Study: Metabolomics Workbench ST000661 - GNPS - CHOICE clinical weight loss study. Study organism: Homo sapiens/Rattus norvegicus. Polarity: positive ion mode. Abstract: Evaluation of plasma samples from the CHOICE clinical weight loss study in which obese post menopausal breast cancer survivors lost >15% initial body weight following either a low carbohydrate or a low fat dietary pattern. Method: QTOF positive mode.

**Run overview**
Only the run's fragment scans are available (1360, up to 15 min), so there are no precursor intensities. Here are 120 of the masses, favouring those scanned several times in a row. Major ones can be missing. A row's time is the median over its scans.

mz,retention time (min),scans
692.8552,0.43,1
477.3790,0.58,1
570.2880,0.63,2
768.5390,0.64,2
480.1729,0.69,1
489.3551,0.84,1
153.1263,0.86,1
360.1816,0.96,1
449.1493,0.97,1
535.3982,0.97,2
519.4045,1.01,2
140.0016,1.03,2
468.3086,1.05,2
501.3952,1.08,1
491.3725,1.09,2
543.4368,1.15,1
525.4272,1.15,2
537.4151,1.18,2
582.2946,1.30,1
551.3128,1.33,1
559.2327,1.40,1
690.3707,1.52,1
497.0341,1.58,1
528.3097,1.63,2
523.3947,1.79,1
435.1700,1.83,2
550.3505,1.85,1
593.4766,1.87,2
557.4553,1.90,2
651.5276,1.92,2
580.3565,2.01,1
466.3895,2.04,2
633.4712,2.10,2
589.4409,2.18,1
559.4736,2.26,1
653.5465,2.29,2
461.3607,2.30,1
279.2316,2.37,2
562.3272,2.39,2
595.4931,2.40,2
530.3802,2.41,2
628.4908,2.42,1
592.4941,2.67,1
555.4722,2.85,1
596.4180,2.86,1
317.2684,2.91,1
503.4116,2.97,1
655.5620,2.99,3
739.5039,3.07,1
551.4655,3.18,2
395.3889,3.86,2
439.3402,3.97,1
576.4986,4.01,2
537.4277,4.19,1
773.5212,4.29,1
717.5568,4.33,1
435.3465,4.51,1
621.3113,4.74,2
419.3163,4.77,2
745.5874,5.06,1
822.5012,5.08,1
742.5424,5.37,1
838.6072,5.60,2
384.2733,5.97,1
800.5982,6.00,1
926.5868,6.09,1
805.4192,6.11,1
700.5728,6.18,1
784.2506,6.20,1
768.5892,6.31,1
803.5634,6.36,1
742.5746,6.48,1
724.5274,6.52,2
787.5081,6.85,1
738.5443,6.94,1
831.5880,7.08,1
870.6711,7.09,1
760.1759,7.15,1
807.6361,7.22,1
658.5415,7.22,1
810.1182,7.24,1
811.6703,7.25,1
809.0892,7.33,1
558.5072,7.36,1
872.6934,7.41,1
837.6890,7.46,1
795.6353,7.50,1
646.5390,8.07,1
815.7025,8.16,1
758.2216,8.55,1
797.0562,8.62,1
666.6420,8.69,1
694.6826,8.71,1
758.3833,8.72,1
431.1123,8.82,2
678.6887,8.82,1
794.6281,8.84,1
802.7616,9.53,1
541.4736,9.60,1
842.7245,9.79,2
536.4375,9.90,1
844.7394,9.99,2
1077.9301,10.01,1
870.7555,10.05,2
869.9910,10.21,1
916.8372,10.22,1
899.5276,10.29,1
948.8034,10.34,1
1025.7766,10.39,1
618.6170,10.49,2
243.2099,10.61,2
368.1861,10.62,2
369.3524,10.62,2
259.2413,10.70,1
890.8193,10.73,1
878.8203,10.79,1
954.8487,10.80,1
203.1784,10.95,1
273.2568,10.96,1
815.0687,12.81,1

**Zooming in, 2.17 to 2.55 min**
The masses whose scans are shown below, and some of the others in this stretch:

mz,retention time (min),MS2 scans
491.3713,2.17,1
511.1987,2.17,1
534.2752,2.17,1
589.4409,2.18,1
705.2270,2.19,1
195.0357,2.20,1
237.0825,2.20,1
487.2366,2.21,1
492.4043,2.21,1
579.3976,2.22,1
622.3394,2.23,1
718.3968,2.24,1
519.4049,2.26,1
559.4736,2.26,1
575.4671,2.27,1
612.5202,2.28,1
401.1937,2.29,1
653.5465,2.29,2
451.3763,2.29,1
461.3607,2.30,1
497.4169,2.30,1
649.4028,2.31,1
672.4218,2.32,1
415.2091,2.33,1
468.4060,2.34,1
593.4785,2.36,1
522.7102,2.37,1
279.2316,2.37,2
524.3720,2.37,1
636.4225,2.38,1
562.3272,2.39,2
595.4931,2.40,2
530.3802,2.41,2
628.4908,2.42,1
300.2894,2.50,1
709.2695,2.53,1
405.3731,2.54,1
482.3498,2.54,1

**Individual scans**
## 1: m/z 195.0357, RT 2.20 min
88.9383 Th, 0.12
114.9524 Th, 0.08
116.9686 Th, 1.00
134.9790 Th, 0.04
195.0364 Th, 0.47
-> Likely inorganic or metal-containing ion. (p = 0.80)

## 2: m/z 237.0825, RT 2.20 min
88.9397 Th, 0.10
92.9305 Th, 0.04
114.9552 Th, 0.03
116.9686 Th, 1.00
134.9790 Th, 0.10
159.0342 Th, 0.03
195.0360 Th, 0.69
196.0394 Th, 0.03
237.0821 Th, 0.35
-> Likely inorganic or metal-containing ion. (p = 0.93)

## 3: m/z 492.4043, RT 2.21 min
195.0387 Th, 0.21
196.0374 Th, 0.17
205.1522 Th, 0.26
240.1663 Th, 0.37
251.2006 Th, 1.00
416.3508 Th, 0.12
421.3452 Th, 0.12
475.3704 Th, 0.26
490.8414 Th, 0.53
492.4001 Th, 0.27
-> Tentative composition C30H54NO4+. A better scan would help confirm this.

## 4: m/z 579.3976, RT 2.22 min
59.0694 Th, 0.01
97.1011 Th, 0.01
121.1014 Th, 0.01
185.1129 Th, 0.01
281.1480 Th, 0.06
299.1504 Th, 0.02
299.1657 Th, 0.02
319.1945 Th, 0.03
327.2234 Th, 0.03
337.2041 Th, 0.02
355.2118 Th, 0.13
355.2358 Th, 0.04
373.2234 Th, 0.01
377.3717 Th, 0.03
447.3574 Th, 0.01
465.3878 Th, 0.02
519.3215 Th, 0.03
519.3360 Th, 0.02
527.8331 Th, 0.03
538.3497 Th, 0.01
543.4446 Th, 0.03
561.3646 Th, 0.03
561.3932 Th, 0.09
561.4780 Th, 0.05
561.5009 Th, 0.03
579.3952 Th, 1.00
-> Fragments with one fitting formula: 121.1014 C9H13+, 97.1011 C7H13+. No confident formula. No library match.

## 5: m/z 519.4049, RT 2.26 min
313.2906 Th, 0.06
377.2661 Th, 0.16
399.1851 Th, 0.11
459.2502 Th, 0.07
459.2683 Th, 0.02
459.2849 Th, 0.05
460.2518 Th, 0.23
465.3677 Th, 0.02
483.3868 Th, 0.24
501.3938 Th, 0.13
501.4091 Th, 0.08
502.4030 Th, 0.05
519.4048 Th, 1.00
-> Tentative composition C32H55O5+.

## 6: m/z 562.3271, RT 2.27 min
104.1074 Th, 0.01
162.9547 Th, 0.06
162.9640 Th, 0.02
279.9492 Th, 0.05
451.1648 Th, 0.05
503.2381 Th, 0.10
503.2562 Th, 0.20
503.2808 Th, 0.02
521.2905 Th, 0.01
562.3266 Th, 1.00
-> Neutral losses: C3H9N to 503.2562. Fragments with one fitting formula: 104.1074 C5H14NO+. No confident formula. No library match.

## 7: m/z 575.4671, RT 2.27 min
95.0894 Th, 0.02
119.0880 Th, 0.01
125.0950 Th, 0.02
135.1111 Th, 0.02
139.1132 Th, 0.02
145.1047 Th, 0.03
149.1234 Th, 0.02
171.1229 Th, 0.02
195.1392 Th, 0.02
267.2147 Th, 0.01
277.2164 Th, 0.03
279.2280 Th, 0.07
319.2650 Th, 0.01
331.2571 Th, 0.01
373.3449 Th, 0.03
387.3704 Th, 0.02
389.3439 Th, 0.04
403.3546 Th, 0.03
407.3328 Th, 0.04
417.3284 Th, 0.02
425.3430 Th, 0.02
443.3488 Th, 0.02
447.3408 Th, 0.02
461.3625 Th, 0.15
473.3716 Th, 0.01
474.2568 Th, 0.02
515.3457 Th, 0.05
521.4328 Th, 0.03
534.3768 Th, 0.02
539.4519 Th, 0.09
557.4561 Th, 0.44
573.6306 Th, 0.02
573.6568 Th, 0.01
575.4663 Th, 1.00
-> Ion C36H63O5+, likely [M+H]+ of C36H62O5; structure open. A better scan would help confirm this. (p = 0.72).
Peak assignments:
  277.2164 C18H29O2+
  389.3439 C26H45O2+
  461.3625 C29H49O4+
  557.4561 C36H61O4+ (loss of H2O)
  575.4663 C36H63O5+ precursor

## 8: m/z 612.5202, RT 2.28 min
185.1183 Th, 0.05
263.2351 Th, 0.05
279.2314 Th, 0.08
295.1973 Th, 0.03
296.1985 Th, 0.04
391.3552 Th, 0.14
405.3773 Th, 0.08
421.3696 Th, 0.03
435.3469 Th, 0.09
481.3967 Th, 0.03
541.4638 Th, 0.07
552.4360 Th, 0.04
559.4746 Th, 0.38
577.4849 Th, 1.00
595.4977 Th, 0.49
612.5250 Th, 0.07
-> Ion C36H70NO6+, likely [M+NH4]+ of C36H66O6; structure open. (p = 0.85).
Peak assignments:
  185.1183 C10H17O3+
  279.2314 C18H31O2+
  541.4638 C36H61O3+
  559.4746 C36H63O4+ (loss of 2 H2O + NH3)
  577.4849 C36H65O5+ (loss of H2O + NH3)
  595.4977 C36H67O6+ (loss of NH3)
  612.5250 C36H70NO6+ precursor

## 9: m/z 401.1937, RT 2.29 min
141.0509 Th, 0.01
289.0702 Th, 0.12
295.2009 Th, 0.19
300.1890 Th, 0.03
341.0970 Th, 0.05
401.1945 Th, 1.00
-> Tentative composition C21H30NaO6+.

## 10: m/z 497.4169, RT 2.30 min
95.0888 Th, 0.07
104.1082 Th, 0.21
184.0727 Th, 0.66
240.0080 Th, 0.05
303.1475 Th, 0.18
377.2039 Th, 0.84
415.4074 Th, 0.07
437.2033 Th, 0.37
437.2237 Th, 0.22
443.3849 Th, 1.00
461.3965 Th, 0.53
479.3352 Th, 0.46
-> Neutral losses: 2 H2O to 461.3965, 3 H2O to 443.3849. No confident formula. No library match.

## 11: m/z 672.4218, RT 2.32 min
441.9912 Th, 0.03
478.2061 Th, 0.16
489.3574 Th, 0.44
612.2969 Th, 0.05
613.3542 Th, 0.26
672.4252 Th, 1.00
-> Tentative composition C33H64NNaO9P+. A better scan would help confirm this.

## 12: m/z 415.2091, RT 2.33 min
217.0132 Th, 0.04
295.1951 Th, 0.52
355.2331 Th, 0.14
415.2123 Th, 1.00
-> Tentative composition C22H32NaO6+. Another ion of the same compound would help confirm this.

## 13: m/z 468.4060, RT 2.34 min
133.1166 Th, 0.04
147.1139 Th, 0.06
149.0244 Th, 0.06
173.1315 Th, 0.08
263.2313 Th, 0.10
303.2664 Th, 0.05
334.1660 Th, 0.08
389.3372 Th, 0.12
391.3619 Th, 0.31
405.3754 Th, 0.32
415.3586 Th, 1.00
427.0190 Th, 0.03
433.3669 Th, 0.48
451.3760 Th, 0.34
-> Tentative composition C28H54NO4+. A better scan would help confirm this. (p = 0.72).
Peak assignments:
  405.3754 C27H49O2+ (loss of CH5NO2)
  415.3586 C28H47O2+ (loss of 2 H2O + NH3)
  433.3669 C28H49O3+ (loss of H2O + NH3)

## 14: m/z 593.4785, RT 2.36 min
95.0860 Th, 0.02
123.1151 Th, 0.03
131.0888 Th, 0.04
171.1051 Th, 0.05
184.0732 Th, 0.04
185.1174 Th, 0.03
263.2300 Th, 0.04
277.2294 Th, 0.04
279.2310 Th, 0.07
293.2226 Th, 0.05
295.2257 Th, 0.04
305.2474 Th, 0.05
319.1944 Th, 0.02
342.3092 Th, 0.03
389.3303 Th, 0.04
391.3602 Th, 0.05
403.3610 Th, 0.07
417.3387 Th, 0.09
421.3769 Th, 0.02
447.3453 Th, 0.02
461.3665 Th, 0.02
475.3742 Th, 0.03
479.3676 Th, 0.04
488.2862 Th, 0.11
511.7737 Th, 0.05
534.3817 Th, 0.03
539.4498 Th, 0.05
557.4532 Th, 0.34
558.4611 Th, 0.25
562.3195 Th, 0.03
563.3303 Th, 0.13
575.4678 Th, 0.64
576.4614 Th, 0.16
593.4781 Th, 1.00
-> Ion C36H65O6+, likely [M+H]+ of C36H64O6; structure open.

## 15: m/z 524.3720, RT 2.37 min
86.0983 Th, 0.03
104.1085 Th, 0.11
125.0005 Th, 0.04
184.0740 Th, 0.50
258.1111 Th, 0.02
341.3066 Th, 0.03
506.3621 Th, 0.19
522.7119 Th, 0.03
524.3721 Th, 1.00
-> LPC 18:0, C26H54NO7P, [M+H]+; lysophosphatidylcholine by its class-specific fragments. Branching and the place of the chain on the backbone are not determined.
Peak assignments:
  125.0005 C2H6O4P+
  184.0740 C5H15NO4P+
  341.3066 C21H41O3+
  506.3621 C26H53NO6P+ (loss of H2O)
  524.3721 C26H55NO7P+ precursor

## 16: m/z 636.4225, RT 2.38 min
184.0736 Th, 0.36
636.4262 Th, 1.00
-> Tentative composition C32H63NO9P+. (p = 0.89). Class: Glycerophospholipids. A better scan would help confirm this.
Peak assignments:
  184.0736 C5H15NO4P+
  636.4262 C32H63NO9P+ precursor

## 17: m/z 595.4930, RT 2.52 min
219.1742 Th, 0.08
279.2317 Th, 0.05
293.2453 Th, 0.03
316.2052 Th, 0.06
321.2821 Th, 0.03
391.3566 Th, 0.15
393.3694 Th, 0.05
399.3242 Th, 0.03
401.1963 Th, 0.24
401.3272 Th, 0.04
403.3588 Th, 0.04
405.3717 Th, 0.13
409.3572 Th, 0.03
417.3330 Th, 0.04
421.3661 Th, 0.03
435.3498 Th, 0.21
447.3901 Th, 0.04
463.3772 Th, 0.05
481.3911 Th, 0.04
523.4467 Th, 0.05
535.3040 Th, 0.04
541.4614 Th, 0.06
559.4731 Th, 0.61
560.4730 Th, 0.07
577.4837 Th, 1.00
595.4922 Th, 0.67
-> Tentative composition C36H67O6+. (p = 0.77).
Peak assignments:
  219.1742 C15H23O+
  279.2317 C18H31O2+
  391.3566 C26H47O2+
  401.3272 C23H45O5+
  435.3498 C27H47O4+
  463.3772 C29H51O4+
  481.3911 C29H53O5+
  541.4614 C36H61O3+ (loss of 3 H2O)
  559.4731 C36H63O4+ (loss of 2 H2O)
  577.4837 C36H65O5+ (loss of H2O)
  595.4922 C36H67O6+ precursor

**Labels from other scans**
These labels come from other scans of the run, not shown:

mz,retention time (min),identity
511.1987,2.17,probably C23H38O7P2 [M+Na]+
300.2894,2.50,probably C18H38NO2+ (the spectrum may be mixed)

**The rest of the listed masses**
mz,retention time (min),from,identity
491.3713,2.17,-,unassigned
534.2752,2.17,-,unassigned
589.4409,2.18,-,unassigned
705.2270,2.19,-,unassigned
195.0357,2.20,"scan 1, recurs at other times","probably an inorganic or metal-containing ion (perhaps background, or a peak's tail)"
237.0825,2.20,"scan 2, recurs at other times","probably an inorganic or metal-containing ion (perhaps background, or a peak's tail)"
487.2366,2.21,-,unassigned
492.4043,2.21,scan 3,tentatively C30H54NO4+
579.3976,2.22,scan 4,unassigned
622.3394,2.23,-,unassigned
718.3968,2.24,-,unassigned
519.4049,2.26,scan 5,tentatively C32H55O5+
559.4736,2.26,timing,probably [M+H-2H2O]+ of the molecule that gives 612.5202 (C36H66O6)
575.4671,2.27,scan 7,probably C36H62O5 [M+H]+
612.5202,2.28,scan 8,probably C36H66O6 [M+NH4]+
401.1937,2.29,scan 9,tentatively C21H30NaO6+
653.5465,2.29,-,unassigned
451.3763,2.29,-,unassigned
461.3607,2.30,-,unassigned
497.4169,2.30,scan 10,unassigned
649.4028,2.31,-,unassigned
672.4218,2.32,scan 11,tentatively C33H64NNaO9P+
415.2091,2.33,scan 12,tentatively C22H32NaO6+
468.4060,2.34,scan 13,tentatively C28H54NO4+
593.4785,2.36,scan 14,probably C36H64O6 [M+H]+
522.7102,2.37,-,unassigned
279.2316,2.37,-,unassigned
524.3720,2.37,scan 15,"LPC 18:0, C26H54NO7P [M+H]+"
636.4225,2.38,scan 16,tentatively C32H63NO9P+
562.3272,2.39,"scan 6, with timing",probably [M+K]+ of the molecule that gives 524.3720 (LPC 18:0)
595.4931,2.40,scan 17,tentatively C36H67O6+
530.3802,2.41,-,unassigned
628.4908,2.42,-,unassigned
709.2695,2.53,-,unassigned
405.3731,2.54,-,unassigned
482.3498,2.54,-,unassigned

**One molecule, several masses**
- At 2.28 min, 2 masses probably come from one molecule, C36H66O6: 612.5202 [M+NH4]+ and 559.4736 [M+H-2H2O]+.
- At 2.37 min, 2 masses probably come from one molecule, LPC 18:0 (C26H54NO7P): 524.3720 [M+H]+ and 562.3272 [M+K]+.